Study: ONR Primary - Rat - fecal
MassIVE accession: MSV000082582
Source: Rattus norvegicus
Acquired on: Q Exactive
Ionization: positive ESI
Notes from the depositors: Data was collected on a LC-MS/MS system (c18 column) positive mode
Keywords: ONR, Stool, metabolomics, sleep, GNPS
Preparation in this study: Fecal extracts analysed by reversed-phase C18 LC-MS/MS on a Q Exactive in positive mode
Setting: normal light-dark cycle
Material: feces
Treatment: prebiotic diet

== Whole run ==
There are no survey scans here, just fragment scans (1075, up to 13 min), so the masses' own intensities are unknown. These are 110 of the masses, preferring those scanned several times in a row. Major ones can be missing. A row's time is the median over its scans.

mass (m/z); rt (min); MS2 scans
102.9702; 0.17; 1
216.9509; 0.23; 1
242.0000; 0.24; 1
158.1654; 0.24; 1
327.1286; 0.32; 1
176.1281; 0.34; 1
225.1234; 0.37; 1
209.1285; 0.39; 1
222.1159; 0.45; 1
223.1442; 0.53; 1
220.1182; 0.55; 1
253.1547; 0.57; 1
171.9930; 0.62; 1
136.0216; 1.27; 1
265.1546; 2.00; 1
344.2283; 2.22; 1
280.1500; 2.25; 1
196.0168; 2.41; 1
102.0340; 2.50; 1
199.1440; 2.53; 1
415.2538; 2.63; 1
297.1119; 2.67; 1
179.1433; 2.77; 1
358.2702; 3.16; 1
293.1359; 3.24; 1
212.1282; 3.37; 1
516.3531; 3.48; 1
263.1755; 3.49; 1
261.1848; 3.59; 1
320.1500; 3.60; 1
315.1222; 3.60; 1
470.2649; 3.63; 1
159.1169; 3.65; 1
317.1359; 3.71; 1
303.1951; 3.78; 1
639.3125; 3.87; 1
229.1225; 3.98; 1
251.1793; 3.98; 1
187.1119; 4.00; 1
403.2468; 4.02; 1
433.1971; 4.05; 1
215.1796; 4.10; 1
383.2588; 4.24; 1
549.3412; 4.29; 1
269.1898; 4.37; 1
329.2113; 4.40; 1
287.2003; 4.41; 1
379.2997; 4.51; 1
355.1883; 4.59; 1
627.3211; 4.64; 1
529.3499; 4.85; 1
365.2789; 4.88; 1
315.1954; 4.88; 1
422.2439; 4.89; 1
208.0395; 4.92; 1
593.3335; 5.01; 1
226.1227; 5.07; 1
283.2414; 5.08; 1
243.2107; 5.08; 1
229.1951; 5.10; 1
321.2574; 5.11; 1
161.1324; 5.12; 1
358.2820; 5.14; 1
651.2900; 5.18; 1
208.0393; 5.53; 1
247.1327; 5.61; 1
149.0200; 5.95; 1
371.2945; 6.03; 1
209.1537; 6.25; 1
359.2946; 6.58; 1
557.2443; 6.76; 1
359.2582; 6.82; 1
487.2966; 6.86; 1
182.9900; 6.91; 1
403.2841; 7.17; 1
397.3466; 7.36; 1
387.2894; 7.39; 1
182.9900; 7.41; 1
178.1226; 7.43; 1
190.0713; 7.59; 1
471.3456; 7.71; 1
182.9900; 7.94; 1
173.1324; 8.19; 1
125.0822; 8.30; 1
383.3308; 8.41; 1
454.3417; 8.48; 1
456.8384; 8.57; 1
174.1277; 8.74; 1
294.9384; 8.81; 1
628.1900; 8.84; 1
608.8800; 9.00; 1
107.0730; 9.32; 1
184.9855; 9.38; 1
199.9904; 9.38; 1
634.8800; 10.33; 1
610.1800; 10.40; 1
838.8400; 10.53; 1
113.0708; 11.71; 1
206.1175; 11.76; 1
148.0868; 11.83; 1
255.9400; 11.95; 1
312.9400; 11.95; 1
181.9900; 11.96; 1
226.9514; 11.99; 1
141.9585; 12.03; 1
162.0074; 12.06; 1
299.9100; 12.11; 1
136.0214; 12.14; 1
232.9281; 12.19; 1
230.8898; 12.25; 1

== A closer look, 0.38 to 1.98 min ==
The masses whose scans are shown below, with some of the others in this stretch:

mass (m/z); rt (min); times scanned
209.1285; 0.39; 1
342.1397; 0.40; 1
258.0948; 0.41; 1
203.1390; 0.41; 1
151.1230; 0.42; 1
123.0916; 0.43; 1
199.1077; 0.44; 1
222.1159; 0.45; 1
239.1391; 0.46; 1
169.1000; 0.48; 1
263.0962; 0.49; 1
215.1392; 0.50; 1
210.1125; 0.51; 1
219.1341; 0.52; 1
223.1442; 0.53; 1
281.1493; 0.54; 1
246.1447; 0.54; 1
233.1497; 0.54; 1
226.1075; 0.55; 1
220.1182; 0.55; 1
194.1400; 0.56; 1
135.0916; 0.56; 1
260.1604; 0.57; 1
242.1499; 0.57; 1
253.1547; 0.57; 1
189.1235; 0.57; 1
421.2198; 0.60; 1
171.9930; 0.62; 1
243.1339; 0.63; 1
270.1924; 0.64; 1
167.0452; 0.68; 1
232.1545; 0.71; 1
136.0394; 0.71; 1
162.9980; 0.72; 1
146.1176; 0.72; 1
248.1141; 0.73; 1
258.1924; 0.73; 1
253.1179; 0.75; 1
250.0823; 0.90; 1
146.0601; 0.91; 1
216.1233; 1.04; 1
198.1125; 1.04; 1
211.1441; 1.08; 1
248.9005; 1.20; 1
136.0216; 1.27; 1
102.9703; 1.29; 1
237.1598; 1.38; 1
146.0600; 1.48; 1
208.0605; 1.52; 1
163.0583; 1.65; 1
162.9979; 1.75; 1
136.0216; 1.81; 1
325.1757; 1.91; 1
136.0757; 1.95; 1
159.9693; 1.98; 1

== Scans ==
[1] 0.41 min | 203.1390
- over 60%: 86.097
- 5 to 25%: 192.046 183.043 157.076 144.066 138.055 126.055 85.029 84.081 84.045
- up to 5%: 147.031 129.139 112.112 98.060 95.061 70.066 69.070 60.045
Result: Ion C9H19N2O3+, likely [M+H]+ of C9H18N2O3; structure open. Class: Carboxylic acids and derivatives.
Annotated peaks:
  m/z 84.045 C4H6NO+
  m/z 84.081 C5H10N+
  m/z 85.029 C4H5O2+
  m/z 86.097 C5H12N+
  m/z 95.061 C5H7N2+
  m/z 126.055 C6H8NO2+
  m/z 144.066 C6H10NO3+ (loss of C3H9N)

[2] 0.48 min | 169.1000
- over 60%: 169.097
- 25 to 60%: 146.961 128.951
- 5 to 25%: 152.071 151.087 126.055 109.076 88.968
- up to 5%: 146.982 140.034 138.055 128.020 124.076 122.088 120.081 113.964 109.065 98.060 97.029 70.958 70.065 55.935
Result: Ion C8H13N2O2+, likely [M+H]+ of C8H12N2O2; structure open.

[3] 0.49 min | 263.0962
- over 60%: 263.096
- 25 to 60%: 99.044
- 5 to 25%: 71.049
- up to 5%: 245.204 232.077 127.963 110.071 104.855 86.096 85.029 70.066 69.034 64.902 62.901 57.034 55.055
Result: Best ion formula, uncertain: C12H15N4OS+.

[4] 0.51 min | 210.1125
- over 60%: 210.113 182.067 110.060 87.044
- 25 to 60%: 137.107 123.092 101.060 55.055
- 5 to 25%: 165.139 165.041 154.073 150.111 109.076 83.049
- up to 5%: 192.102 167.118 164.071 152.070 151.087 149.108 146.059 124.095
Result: Ion C11H16NO3+, likely [M+H]+ of C11H15NO3; structure open.
Annotated peaks:
  m/z 55.055 C4H7+
  m/z 83.049 C5H7O+
  m/z 87.044 C4H7O2+
  m/z 101.060 C5H9O2+
  m/z 110.060 C6H8NO+
  m/z 210.113 C11H16NO3+ precursor

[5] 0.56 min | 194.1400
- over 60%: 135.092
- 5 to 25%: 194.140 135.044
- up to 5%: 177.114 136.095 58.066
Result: Ion C9H16N5+, likely [M+H]+ of C9H15N5; structure open.
Annotated peaks:
  m/z 135.092 C8H11N2+ (loss of CH5N3)
  m/z 194.140 C9H16N5+ precursor

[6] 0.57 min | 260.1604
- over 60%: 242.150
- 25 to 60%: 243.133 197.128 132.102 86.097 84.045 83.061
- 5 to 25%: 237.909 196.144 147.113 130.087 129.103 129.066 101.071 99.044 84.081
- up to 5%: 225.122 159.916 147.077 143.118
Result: Ion C11H22N3O4+, likely [M+H]+ of C11H21N3O4; structure open. Class: Carboxylic acids and derivatives.
Structure candidates for C11H21N3O4 [M+H]+, most likely first:
  Gln-Ile, CCC(C)C(NC(=O)C(N)CCC(N)=O)C(=O)O 0.10
  Gln-Leu, CC(C)CC(NC(=O)C(N)CCC(N)=O)C(=O)O 0.06
  something else 0.84
Annotated peaks:
  m/z 83.061 C4H7N2+
  m/z 84.045 C4H6NO+
  m/z 84.081 C5H10N+
  m/z 86.097 C5H12N+
  m/z 99.044 C5H7O2+
  m/z 101.071 C4H9N2O+
  m/z 129.066 C5H9N2O2+
  m/z 129.103 C6H13N2O+
  m/z 130.087 C6H12NO2+
  m/z 132.102 C6H14NO2+
  m/z 143.118 C7H15N2O+
  m/z 147.113 C6H15N2O2+
  m/z 196.144 C10H18N3O+ (loss of CH2O2 + H2O)
  m/z 197.128 C10H17N2O2+ (loss of CH5NO2)
  m/z 242.150 C11H20N3O3+ (loss of H2O)
  m/z 243.133 C11H19N2O4+ (loss of NH3)

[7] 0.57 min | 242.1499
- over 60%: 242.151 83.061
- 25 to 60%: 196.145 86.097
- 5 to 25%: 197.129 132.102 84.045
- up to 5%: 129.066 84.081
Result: Comes out with scan 6, and the two masses fit one molecule, C11H21N3O4, as [M+H]+ there and [M+H-H2O]+ here. The ion is then C11H20N3O3+.
Annotated peaks:
  m/z 83.061 C4H7N2+
  m/z 84.045 C4H6NO+
  m/z 86.097 C5H12N+
  m/z 129.066 C5H9N2O2+
  m/z 132.102 C6H14NO2+
  m/z 196.145 C10H18N3O+ (loss of CH2O2)
  m/z 197.129 C10H17N2O2+ (loss of CH3NO)
  m/z 242.151 C11H20N3O3+ precursor

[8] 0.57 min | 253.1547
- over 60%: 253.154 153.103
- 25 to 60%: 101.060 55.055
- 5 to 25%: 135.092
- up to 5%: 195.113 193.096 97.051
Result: The ion is C13H21N2O3+.
Annotated peaks:
  m/z 55.055 C4H7+
  m/z 101.060 C5H9O2+
  m/z 135.092 C8H11N2+
  m/z 153.103 C8H13N2O+
  m/z 195.113 C10H15N2O2+ (loss of C3H6O)
  m/z 253.154 C13H21N2O3+ precursor

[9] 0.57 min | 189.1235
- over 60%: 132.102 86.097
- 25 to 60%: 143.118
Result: Ion C8H17N2O3+, likely [M+H]+ of C8H16N2O3; structure open. Class: Carboxylic acids and derivatives.
Structure candidates for C8H16N2O3 [M+H]+, most likely first:
  Gly-Ile, CCC(C)C(NC(=O)CN)C(=O)O 0.16
  Gly-Leu, CC(C)CC(NC(=O)CN)C(=O)O 0.12
  something else 0.72
Annotated peaks:
  m/z 86.097 C5H12N+
  m/z 132.102 C6H14NO2+ (loss of C2H3NO)
  m/z 143.118 C7H15N2O+ (loss of CH2O2)

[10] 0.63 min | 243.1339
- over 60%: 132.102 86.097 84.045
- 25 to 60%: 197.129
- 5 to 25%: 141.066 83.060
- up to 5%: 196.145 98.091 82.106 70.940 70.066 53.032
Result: Elutes with scan 6, and together they fit one molecule, C11H21N3O4, as [M+H]+ there and [M+H-NH3]+ here. That would make the ion C11H19N2O4+.
Annotated peaks:
  m/z 70.066 C4H8N+
  m/z 83.060 C4H7N2+
  m/z 84.045 C4H6NO+
  m/z 86.097 C5H12N+
  m/z 132.102 C6H14NO2+
  m/z 141.066 C6H9N2O2+
  m/z 197.129 C10H17N2O2+ (loss of CH2O2)

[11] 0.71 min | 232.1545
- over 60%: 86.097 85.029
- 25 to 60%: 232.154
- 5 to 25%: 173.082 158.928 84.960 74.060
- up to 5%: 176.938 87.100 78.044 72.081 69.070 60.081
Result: CAR 4:0, C11H21NO4, [M+H]+; acylcarnitine by its class-specific fragments.
Annotated peaks:
  m/z 60.081 C3H10N+
  m/z 69.070 C5H9+
  m/z 74.060 C3H8NO+
  m/z 85.029 C4H5O2+
  m/z 86.097 C5H12N+
  m/z 232.154 C11H22NO4+ precursor

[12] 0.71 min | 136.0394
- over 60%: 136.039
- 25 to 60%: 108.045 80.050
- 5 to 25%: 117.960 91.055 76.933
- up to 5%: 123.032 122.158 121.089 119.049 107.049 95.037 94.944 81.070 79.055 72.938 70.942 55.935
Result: [M+H-H2O]+ of C7H7NO3, probably 5-Aminosalicylic acid, Nc1ccc(O)c(C(=O)O)c1. Class: Benzene and substituted derivatives.
Structure candidates for C7H7NO3 [M+H-H2O]+, most likely first:
  5-Aminosalicylic acid, Nc1ccc(O)c(C(=O)O)c1 0.90
  something else 0.10
Annotated peaks:
  m/z 80.050 C5H6N+ (loss of C2O2)
  m/z 108.045 C6H6NO+ (loss of CO)
  m/z 136.039 C7H6NO2+ precursor

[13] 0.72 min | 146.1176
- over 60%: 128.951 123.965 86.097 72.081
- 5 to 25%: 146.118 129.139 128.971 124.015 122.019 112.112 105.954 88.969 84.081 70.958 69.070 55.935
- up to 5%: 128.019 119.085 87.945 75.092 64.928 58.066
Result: The ion is C7H16NO2+. Much of the strong signal is not assigned to this ion.

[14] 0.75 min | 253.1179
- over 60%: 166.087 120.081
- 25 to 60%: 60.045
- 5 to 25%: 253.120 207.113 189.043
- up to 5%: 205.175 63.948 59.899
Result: [M+H]+ of C12H16N2O4: Ser-phe, NC(CO)C(=O)NC(Cc1ccccc1)C(=O)O, or an isomer much like it.
Annotated peaks:
  m/z 60.045 C2H6NO+
  m/z 120.081 C8H10N+
  m/z 166.087 C9H12NO2+ (loss of C3H5NO2)
  m/z 207.113 C11H15N2O2+ (loss of CH2O2)
  m/z 253.120 C12H17N2O4+ precursor

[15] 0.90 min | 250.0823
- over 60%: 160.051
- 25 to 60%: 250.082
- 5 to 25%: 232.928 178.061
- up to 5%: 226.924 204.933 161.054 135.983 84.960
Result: Ion C11H12N3O4+, likely [M+H]+ of C11H11N3O4; structure open.
Annotated peaks:
  m/z 160.051 C8H6N3O+ (loss of C3H6O3)
  m/z 178.061 C8H8N3O2+ (loss of C3H4O2)
  m/z 250.082 C11H12N3O4+ precursor

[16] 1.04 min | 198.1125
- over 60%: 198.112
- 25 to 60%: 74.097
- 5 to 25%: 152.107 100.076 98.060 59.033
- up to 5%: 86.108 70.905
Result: The ion is C10H16NO3+.
Annotated peaks:
  m/z 74.097 C4H12N+
  m/z 98.060 C5H8NO+
  m/z 100.076 C5H10NO+ (loss of C5H6O2)
  m/z 152.107 C9H14NO+ (loss of CH2O2)
  m/z 198.112 C10H16NO3+ precursor

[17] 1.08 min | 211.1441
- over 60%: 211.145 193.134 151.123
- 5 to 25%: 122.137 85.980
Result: Ion C11H19N2O2+, likely [M+H]+ of C11H18N2O2; structure open.
Annotated peaks:
  m/z 151.123 C9H15N2+ (loss of C2H4O2)
  m/z 193.134 C11H17N2O+ (loss of H2O)
  m/z 211.145 C11H19N2O2+ precursor

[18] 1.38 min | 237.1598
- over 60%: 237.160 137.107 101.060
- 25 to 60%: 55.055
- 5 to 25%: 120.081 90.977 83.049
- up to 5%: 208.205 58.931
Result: The ion is C13H21N2O2+.
Annotated peaks:
  m/z 55.055 C4H7+
  m/z 83.049 C5H7O+
  m/z 101.060 C5H9O2+
  m/z 120.081 C8H10N+
  m/z 137.107 C8H13N2+
  m/z 237.160 C13H21N2O2+ precursor

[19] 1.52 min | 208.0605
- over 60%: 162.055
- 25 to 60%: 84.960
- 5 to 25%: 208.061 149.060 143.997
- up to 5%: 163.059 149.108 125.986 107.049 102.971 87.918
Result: Ion C10H10NO4+, likely [M+H]+ of C10H9NO4; structure open.
Annotated peaks:
  m/z 149.060 C9H9O2+ (loss of CHNO2)
  m/z 162.055 C9H8NO2+ (loss of CH2O2)
  m/z 208.061 C10H10NO4+ precursor

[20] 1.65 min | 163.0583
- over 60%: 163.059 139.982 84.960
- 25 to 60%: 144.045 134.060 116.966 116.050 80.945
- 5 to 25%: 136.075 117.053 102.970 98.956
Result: The ion is C9H8NO2+. The selected precursor is its M+1 isotope peak.

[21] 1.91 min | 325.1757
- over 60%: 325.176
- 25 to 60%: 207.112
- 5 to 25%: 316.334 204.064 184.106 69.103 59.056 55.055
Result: Best ion formula, uncertain: C16H25N2O5+. A better scan would help confirm this.
Annotated peaks:
  m/z 55.055 C4H7+
  m/z 207.112 C11H15N2O2+
  m/z 325.176 C16H25N2O5+ precursor

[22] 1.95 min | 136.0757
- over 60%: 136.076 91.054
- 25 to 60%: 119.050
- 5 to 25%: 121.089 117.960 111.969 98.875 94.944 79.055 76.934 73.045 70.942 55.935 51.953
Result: The ion is C8H10NO+. A better scan would help confirm this.
Annotated peaks:
  m/z 79.055 C6H7+ (loss of C2H3NO)
  m/z 91.054 C7H7+ (loss of CH3NO)
  m/z 119.050 C8H7O+ (loss of NH3)
  m/z 136.076 C8H10NO+ precursor

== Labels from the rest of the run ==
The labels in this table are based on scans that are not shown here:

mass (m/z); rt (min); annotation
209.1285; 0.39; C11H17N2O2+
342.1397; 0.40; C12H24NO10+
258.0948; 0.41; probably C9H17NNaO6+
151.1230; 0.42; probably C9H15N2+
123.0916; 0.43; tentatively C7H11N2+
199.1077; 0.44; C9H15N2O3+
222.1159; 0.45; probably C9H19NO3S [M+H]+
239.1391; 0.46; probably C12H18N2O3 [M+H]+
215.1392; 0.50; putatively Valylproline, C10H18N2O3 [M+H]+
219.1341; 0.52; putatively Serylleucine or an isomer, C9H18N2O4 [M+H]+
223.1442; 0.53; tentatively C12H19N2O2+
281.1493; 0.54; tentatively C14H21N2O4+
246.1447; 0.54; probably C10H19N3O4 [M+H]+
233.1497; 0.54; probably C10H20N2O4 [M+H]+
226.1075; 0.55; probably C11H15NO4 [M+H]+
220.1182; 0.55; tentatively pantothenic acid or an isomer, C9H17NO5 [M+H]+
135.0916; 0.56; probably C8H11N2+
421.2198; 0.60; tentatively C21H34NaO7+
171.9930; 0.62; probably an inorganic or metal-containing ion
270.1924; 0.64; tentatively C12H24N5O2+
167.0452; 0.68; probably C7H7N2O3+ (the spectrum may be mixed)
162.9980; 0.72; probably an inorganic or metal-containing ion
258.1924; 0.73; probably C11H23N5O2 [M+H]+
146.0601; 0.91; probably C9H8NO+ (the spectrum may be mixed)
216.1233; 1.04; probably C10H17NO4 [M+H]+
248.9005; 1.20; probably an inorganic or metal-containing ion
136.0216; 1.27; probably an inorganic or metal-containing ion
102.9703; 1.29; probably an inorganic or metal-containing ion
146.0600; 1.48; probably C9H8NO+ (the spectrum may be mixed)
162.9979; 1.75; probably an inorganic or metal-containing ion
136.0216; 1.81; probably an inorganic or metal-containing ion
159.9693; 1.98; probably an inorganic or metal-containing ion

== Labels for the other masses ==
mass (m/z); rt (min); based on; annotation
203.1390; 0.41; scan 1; probably C9H18N2O3 [M+H]+
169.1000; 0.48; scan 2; probably C8H12N2O2 [M+H]+
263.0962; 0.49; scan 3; tentatively C12H15N4OS+
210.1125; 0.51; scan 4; probably C11H15NO3 [M+H]+
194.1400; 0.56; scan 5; probably C9H15N5 [M+H]+
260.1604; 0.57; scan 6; probably C11H21N3O4 [M+H]+
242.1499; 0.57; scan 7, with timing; probably [M+H-H2O]+ of the molecule that gives 260.1604 (C11H21N3O4)
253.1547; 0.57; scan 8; C13H21N2O3+
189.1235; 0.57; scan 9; probably C8H16N2O3 [M+H]+
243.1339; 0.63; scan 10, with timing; probably [M+H-NH3]+ of the molecule that gives 260.1604 (C11H21N3O4)
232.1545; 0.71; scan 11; CAR 4:0, C11H21NO4 [M+H]+
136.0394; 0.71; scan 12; likely 5-Aminosalicylic acid, C7H7NO3 [M+H-H2O]+
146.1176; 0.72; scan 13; probably C7H16NO2+ (the spectrum may be mixed)
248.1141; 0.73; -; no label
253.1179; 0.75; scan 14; Ser-phe or an isomer, C12H16N2O4 [M+H]+
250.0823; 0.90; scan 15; probably C11H11N3O4 [M+H]+
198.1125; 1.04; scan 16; C10H16NO3+
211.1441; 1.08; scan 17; probably C11H18N2O2 [M+H]+
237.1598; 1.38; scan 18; C13H21N2O2+
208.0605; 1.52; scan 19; probably C10H9NO4 [M+H]+
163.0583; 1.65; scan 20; perhaps an isotope peak of C9H8NO2+
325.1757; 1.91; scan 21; tentatively C16H25N2O5+
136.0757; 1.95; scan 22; probably C8H10NO+

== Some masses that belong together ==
- At 0.57 min, 3 masses probably come from one molecule, C11H21N3O4: 260.1604 [M+H]+, 242.1499 [M+H-H2O]+ and 243.1339 [M+H-NH3]+.